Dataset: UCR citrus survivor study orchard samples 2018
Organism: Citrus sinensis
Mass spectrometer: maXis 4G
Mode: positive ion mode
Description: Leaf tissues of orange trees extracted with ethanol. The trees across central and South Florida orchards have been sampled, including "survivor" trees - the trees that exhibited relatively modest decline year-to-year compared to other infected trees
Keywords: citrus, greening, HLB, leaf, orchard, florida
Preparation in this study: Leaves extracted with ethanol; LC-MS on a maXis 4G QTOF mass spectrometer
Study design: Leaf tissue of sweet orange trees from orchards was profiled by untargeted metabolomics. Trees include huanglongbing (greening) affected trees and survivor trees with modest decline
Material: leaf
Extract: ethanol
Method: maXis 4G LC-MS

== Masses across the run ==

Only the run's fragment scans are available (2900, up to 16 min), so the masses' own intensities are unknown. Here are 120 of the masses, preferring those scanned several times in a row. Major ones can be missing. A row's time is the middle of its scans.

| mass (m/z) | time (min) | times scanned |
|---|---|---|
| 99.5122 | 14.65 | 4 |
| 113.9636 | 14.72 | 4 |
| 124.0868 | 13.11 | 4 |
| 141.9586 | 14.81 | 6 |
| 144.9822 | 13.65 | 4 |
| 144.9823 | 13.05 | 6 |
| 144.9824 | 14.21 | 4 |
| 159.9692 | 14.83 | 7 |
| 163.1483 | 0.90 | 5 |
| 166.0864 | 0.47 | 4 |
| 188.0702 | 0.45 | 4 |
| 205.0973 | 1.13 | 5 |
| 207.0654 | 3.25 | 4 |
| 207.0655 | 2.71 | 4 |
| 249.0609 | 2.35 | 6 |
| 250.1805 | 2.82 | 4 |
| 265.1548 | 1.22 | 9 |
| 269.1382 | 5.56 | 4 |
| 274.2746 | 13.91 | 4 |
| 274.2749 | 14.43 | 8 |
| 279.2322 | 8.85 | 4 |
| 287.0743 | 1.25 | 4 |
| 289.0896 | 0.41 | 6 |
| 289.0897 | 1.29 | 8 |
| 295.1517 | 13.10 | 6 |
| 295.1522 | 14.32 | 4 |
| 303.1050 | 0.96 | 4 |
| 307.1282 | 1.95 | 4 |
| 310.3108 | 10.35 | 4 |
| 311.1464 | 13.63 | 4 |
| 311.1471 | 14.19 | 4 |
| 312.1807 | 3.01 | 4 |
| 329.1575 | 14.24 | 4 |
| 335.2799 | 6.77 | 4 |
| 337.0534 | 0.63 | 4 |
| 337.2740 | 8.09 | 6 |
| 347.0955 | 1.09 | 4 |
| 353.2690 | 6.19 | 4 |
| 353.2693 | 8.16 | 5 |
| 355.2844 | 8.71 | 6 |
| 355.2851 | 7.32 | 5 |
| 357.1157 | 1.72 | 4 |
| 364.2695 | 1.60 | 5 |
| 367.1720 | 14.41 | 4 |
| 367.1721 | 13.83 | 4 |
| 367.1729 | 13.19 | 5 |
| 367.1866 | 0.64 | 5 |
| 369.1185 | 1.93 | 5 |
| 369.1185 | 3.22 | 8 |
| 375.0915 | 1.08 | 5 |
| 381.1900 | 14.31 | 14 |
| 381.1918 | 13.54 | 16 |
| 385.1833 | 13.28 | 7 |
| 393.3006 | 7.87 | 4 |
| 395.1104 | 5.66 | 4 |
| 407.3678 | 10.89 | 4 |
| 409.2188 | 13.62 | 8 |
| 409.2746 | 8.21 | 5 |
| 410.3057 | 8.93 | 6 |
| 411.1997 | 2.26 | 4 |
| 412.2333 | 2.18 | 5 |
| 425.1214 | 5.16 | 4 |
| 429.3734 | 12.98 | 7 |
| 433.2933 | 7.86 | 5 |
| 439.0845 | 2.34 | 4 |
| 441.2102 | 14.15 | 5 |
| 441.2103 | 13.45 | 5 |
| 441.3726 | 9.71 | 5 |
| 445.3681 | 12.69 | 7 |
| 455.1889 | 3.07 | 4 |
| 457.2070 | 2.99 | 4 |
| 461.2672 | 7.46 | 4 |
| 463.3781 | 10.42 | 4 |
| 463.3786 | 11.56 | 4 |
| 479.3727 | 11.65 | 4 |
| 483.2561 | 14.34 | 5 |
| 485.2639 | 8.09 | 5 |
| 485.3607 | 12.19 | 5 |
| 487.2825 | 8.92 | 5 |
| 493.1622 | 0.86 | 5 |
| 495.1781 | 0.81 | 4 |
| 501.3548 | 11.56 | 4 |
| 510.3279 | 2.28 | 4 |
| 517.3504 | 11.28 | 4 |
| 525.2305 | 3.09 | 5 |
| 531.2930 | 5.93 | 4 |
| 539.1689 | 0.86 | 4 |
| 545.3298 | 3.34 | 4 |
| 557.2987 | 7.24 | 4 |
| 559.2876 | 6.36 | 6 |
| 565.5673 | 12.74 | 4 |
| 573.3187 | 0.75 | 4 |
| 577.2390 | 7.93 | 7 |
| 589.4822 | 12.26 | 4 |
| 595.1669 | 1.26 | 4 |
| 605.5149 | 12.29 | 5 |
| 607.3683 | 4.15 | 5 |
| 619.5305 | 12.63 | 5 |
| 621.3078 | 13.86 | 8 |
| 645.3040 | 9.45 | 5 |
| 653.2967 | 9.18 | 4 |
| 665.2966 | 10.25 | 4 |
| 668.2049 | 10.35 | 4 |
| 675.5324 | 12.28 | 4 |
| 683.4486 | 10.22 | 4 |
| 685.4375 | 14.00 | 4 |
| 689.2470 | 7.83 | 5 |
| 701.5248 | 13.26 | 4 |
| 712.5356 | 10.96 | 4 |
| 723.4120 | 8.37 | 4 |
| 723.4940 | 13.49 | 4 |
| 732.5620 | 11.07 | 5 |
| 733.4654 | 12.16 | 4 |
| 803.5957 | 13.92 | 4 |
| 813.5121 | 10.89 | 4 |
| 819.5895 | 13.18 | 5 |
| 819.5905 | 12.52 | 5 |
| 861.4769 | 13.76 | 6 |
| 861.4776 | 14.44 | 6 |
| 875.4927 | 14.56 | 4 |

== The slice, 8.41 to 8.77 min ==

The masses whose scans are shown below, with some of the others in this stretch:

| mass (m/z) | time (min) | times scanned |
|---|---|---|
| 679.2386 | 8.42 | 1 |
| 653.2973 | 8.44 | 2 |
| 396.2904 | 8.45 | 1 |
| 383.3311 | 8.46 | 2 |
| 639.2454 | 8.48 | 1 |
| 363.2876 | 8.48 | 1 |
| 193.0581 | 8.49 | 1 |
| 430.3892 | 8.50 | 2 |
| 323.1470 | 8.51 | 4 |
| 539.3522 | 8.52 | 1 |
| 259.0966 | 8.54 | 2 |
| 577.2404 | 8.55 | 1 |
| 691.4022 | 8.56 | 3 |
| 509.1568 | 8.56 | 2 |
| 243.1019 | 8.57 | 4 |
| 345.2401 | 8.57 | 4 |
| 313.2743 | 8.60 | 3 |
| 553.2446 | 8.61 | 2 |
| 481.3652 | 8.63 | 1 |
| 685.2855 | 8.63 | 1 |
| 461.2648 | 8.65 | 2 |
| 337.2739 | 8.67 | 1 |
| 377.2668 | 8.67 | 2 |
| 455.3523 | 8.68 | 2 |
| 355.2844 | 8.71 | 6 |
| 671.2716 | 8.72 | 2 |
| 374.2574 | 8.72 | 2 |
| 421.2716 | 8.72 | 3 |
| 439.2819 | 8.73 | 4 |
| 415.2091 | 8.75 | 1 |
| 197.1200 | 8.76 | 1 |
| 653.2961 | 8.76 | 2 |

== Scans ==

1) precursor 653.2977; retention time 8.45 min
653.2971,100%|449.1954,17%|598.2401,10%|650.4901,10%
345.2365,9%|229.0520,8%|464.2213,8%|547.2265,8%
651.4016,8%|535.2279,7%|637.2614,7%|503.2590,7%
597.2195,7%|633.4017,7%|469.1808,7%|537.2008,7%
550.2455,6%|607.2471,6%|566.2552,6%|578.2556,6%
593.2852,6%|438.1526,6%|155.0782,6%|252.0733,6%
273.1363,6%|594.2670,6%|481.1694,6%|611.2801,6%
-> Ion formula probably C37H41N4O7+. A better scan would help confirm this. Confidence 0.81.
Structure candidates for C37H40N4O7 [M+H]+, most likely first:
  13% Haplophytine, COc1c(C23CCN(C)C4(CCC(=O)N4c4c(O)cccc42)C3=O)cc2c(c1OC)N(C)C1C=CC34CCCN5CCC21C53OC(=O)C4
  6% C=Cc1c(C)c2cc3nc(c4c5nc(cc6[nH]c(cc1[nH]2)c(C)c6CC)C(C)=C5C(=O)OC4(OC)C(=O)OC)C(CCC(=O)OC)C3C
  81% something else
Peak formulas, by exact mass:
  252.0733 = C11H12N2O5+•
  273.1363 = C16H19NO3+•
  464.2213 = C31H30NO3+
  481.1694 = C24H25N4O7+
  503.2590 = C35H35O3+
  535.2279 = C36H29N3O2+•
  537.2008 = C32H29N2O6+
  550.2455 = C34H34N2O5+•
  566.2552 = C35H36NO6+ loss of C2H5N3O
  578.2556 = C36H36NO6+ loss of CH5N3O
  598.2401 = C33H34N4O7+•
  653.2971 = C37H41N4O7+ (precursor)

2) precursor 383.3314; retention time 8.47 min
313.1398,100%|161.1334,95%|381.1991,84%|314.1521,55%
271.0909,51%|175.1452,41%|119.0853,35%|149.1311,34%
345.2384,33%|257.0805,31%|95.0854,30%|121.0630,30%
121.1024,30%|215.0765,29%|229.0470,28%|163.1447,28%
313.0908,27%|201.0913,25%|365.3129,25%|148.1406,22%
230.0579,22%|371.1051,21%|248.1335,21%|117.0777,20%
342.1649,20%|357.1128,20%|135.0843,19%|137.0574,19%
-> By mass alone: 119.0853 C9H11+, 95.0854 C7H11+.

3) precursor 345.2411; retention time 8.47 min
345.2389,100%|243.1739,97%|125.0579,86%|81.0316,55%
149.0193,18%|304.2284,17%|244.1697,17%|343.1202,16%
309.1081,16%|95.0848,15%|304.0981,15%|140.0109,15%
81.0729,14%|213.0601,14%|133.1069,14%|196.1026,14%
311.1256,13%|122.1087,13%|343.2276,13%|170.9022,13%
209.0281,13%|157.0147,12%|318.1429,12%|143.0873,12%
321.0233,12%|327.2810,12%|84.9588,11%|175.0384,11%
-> Ion formula probably C20H34NaO3+. A better scan would help confirm this.

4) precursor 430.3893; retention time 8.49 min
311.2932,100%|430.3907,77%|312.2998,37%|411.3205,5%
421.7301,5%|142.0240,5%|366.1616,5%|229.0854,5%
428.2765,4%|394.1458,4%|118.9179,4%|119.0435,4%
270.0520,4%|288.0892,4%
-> Ion formula probably C25H52NO4+. Confidence 0.84.
Peak formulas, by exact mass:
  311.2932 = C20H39O2+
  430.3907 = C25H52NO4+ (precursor)

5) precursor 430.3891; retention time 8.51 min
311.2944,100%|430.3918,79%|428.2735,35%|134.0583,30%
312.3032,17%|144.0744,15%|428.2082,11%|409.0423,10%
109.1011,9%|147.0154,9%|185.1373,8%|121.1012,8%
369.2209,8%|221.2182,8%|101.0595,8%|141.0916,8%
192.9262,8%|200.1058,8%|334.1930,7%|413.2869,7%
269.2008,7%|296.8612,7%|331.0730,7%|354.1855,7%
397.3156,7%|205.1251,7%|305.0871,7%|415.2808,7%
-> By mass alone: 141.0916 C8H13O2+, 121.1012 C9H13+, 109.1011 C8H13+.

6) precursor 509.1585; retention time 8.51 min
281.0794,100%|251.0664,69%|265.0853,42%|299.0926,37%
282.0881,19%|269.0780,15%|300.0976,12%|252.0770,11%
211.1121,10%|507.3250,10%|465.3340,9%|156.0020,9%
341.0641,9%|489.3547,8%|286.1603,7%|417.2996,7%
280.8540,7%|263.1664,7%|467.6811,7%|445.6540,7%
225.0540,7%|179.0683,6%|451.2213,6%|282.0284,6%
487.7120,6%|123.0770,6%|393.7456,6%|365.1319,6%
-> Ion formula probably C26H30KO8+. A better scan would help confirm this. Confidence 0.72.
Peak formulas, by exact mass:
  211.1121 = C15H15O+
  225.0540 = C14H9O3+
  265.0853 = C17H13O3+
  269.0780 = C11H18KO5+
  282.0881 = C17H14O4+•
  299.0926 = C17H15O5+
  365.1319 = C24H22KO+

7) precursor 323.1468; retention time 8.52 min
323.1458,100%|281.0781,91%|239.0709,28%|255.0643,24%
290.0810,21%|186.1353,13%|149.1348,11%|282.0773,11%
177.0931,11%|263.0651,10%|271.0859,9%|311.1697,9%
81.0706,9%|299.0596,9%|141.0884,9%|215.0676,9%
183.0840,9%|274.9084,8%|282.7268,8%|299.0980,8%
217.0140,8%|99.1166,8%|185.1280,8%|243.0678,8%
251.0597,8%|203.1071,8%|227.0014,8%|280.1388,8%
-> By mass alone: 99.1166 C7H15+, 81.0706 C6H9+.

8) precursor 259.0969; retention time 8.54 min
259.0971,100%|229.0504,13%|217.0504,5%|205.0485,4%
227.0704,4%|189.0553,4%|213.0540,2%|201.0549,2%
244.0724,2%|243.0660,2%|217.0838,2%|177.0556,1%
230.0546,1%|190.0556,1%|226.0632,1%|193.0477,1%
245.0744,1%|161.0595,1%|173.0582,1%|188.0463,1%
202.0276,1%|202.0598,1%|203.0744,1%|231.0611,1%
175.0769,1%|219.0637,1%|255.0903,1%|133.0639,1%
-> Composition C15H15O4+; not identified further. Confidence 1.00.
Peak formulas, by exact mass:
  133.0639 = C9H9O+
  161.0595 = C10H9O2+ loss of C5H6O2
  177.0556 = C10H9O3+ loss of C5H6O
  189.0553 = C11H9O3+ loss of C4H6O
  201.0549 = C12H9O3+ loss of C3H6O
  205.0485 = C11H9O4+ loss of C4H6
  213.0540 = C13H9O3+ loss of C2H6O
  217.0504 = C12H9O4+ loss of C3H6
  227.0704 = C14H11O3+ loss of CH4O
  229.0504 = C13H9O4+ loss of C2H6
  243.0660 = C14H11O4+ loss of CH4
  244.0724 = C14H12O4+•
  259.0971 = C15H15O4+ (precursor)

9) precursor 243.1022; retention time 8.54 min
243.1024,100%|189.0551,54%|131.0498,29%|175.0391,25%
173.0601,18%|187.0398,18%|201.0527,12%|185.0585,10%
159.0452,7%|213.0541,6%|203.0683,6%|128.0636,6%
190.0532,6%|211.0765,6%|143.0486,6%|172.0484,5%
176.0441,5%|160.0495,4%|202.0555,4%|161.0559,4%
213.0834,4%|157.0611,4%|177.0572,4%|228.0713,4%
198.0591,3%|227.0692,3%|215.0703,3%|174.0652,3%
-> Composition C15H15O3+; not identified further. A better scan would help confirm this. Confidence 0.98.
Structure candidates, most likely first:
  19% Auraptenol, C=C(C)C(O)Cc1c(OC)ccc2ccc(=O)oc12 as [M+H-H2O]+
  7% Micromarin F, COc1ccc2ccc(=O)oc2c1CC=C(C)CO as [M+H-H2O]+
  3% 7-methoxy-8-[(1Z,3E)-penta-1,3-dienyl]chromen-2-one, CC=CC=Cc1c(OC)ccc2ccc(=O)oc12 as [M+H]+
  71% something else
Peak formulas, by exact mass:
  131.0498 = C9H7O+
  143.0486 = C10H7O+
  173.0601 = C11H9O2+ loss of C4H6O
  175.0391 = C10H7O3+ loss of C5H8
  187.0398 = C11H7O3+ loss of C4H8
  189.0551 = C11H9O3+ loss of C4H6
  213.0541 = C13H9O3+ loss of C2H6
  215.0703 = C13H11O3+ loss of C2H4
  227.0692 = C14H11O3+ loss of CH4
  243.1024 = C15H15O3+ (precursor)

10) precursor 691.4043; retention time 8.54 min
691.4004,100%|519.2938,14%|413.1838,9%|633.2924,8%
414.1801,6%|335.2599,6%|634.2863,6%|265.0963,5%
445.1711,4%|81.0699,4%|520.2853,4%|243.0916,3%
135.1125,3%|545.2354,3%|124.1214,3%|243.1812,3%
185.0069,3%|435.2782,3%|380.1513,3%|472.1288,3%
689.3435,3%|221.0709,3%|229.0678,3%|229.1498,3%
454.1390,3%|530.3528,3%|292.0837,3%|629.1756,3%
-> Ion formula probably C36H60NaO11+. A better scan would help confirm this.

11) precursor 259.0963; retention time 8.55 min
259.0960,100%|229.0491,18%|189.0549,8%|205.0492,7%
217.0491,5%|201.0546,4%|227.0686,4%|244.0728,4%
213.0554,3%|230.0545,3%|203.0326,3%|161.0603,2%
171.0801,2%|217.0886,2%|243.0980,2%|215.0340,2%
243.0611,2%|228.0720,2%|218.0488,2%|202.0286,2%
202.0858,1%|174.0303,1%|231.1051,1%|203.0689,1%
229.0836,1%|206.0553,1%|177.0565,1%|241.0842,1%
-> Composition C15H15O4+; not identified further. Confidence 1.00. Likely class: Coumarins and derivatives.
Peak formulas, by exact mass:
  161.0603 = C10H9O2+ loss of C5H6O2
  171.0801 = C12H11O+ loss of C3H4O3
  189.0549 = C11H9O3+ loss of C4H6O
  201.0546 = C12H9O3+ loss of C3H6O
  205.0492 = C11H9O4+ loss of C4H6
  213.0554 = C13H9O3+ loss of C2H6O
  215.0340 = C12H7O4+ loss of C3H8
  217.0491 = C12H9O4+ loss of C3H6
  229.0491 = C13H9O4+ loss of C2H6
  244.0728 = C14H12O4+•
  259.0960 = C15H15O4+ (precursor)

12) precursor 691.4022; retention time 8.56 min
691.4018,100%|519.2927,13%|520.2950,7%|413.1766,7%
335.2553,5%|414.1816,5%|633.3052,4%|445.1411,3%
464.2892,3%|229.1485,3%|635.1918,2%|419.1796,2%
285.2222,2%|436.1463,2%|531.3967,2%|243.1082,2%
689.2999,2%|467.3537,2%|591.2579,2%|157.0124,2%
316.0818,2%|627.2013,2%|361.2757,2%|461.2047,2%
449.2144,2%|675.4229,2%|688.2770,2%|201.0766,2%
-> Ion formula probably C36H60NaO11+. A better scan would help confirm this.

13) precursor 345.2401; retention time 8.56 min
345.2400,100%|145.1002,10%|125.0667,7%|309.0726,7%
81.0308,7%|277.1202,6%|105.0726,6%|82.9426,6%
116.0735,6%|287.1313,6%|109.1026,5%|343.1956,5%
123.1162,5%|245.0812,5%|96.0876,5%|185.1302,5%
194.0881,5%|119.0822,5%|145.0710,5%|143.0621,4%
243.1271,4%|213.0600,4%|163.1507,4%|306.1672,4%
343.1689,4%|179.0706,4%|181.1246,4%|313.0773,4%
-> Ion formula probably C20H34NaO3+. A better scan would help confirm this.

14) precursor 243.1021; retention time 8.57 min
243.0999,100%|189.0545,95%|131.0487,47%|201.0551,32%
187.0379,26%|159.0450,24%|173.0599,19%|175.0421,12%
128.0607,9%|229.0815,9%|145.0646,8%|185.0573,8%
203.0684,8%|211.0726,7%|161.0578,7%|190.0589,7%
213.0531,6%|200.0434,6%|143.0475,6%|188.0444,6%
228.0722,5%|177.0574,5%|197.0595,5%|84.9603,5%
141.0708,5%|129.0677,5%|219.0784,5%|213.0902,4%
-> Mass differences fit C3H6 to 201.0551. Candidate ion formulas, none certain: C15H15O3+, score 0.72. Assuming C15H15O3+: assigned product ions: 213.0902 C14H13O2+, 201.0551 C12H9O3+, 197.0595 C13H9O2+, 189.0545 C11H9O3+, 173.0599 C11H9O2+, 159.0450 C10H7O2+, 145.0646 C10H9O+, 141.0708 C11H9+, 131.0487 C9H7O+. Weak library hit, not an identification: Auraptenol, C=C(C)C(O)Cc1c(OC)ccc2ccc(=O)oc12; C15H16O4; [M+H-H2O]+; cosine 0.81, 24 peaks.

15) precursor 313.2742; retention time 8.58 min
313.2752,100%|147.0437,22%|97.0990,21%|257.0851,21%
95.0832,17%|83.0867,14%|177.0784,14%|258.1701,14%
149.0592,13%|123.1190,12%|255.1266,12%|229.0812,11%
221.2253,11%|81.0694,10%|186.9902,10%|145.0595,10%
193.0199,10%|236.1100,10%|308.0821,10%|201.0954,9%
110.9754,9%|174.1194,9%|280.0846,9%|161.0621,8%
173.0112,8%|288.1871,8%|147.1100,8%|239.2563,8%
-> Ion formula probably C19H37O3+.

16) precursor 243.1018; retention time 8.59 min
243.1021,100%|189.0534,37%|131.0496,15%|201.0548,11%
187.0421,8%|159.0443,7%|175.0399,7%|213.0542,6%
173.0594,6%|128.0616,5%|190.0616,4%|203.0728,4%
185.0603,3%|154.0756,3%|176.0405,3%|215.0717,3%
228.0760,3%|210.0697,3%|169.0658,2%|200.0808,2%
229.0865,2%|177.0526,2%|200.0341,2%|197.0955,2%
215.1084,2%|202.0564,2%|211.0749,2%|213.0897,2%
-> Composition C15H15O3+; not identified further. A better scan would help confirm this. Confidence 0.97.
Peak formulas, by exact mass:
  128.0616 = C10H8+•
  131.0496 = C9H7O+
  159.0443 = C10H7O2+ loss of C5H8O
  169.0658 = C12H9O+ loss of C3H6O2
  173.0594 = C11H9O2+ loss of C4H6O
  175.0399 = C10H7O3+ loss of C5H8
  185.0603 = C12H9O2+ loss of C3H6O
  190.0616 = C11H10O3+•
  197.0955 = C14H13O+ loss of CH2O2
  201.0548 = C12H9O3+ loss of C3H6
  211.0749 = C14H11O2+ loss of CH4O
  213.0542 = C13H9O3+ loss of C2H6
  229.0865 = C14H13O3+ loss of CH2
  243.1021 = C15H15O3+ (precursor)

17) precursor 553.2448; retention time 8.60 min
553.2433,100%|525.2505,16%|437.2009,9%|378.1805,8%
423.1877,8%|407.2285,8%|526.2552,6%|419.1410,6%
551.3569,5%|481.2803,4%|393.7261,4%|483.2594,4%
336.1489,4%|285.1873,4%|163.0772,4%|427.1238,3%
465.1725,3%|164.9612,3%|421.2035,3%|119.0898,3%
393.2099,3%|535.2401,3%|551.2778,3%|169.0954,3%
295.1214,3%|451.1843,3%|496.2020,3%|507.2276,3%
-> Mass differences fit CO to 525.2505, C5H8O4 to 421.2035.

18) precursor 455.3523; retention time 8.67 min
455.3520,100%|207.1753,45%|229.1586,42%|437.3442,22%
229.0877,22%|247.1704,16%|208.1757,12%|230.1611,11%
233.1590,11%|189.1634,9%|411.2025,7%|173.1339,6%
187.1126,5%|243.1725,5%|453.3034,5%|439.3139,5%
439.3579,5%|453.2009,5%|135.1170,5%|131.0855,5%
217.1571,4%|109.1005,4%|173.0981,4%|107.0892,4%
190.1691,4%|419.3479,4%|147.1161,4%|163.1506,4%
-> Composition C30H47O3+; not identified further. Confidence 0.99. Likely class: Prenol lipids.
Peak formulas, by exact mass:
  109.1005 = C8H13+
  131.0855 = C10H11+
  135.1170 = C10H15+
  147.1161 = C11H15+
  187.1126 = C13H15O+
  189.1634 = C14H21+
  207.1753 = C14H23O+
  229.1586 = C16H21O+
  247.1704 = C16H23O2+
  455.3520 = C30H47O3+ (precursor)

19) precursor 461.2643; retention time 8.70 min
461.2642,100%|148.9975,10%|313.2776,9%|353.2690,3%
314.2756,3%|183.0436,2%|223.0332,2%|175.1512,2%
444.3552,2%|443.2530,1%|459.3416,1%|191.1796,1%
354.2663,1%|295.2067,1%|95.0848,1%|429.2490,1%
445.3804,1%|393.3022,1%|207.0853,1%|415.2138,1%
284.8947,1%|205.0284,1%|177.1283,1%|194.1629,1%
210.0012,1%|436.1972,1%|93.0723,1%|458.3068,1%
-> Likely formula C21H43O7P ([M+Na]+, ion C21H43NaO7P+).

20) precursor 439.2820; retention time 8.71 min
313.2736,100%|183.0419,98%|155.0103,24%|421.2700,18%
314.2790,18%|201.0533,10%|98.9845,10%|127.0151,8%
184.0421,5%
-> Comes out with scan 19, and the two masses fit one molecule, C21H43O7P, as [M+Na]+ there and [M+H]+ here. Tentatively CCCCCCCCCCCCCCCC(=O)OCC(O)COP(=O)(O)OCC or a related isomer (C21H43O7P, [M+H]+). Confidence 0.68. Likely class: Glycerophospholipids.
Peak formulas, by exact mass:
  98.9845 = H4O4P+
  127.0151 = C2H8O4P+
  155.0103 = C3H8O5P+
  183.0419 = C5H12O5P+
  313.2736 = C19H37O3+
  421.2700 = C21H42O6P+ loss of H2O

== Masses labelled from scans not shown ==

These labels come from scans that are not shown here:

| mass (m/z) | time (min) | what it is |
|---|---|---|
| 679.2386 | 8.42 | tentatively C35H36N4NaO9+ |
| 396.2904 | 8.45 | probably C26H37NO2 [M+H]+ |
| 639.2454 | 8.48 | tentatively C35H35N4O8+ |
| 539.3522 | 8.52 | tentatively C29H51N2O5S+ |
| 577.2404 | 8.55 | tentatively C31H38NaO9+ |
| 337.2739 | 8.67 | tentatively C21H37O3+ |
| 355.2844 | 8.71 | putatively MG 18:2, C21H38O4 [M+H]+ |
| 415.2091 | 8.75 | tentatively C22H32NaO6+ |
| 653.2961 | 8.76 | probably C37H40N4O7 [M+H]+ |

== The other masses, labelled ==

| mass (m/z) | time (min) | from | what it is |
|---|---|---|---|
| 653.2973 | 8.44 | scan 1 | tentatively C37H41N4O7+ |
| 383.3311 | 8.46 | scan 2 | no label |
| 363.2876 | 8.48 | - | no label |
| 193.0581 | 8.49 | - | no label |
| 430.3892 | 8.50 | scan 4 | tentatively C25H52NO4+ |
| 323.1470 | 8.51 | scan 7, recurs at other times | no label (perhaps background, or a peak's tail) |
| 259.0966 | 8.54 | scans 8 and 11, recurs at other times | C15H15O4+ (perhaps background, or a peak's tail) |
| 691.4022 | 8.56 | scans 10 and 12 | tentatively C36H60NaO11+ |
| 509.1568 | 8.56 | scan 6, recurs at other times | tentatively C26H30KO8+ (perhaps background, or a peak's tail) |
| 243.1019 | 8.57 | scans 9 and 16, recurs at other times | probably C15H15O3+ (perhaps background, or a peak's tail) |
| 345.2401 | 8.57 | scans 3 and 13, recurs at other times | tentatively C20H34NaO3+ (perhaps background, or a peak's tail) |
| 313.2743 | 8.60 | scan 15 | tentatively C19H37O3+ |
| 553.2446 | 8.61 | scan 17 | no label |
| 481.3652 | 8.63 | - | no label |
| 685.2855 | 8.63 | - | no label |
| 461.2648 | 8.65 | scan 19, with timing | probably [M+Na]+ of the molecule that gives 439.2819 (tentatively CCCCCCCCCCCCCCCC(=O)OCC(O)COP(=O)(O)OCC or an isomer) |
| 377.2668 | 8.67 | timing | probably [M+Na]+ of the molecule that gives 355.2844 (putatively MG 18:2) |
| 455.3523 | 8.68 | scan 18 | C30H47O3+ |
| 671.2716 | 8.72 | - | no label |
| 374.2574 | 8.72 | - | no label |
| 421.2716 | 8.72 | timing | probably [M+H-H2O]+ of the molecule that gives 439.2819 (tentatively CCCCCCCCCCCCCCCC(=O)OCC(O)COP(=O)(O)OCC or an isomer) |
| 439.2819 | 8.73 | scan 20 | tentatively CCCCCCCCCCCCCCCC(=O)OCC(O)COP(=O)(O)OCC or an isomer, C21H43O7P [M+H]+ |
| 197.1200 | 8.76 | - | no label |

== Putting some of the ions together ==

- At 8.71 min, 2 masses probably come from one molecule, putatively MG 18:2 (C21H38O4): 355.2844 [M+H]+ and 377.2668 [M+Na]+.
- At 8.73 min, 3 masses probably come from one molecule, tentatively CCCCCCCCCCCCCCCC(=O)OCC(O)COP(=O)(O)OCC or an isomer (C21H43O7P): 439.2819 [M+H]+, 461.2648 [M+Na]+ and 421.2716 [M+H-H2O]+.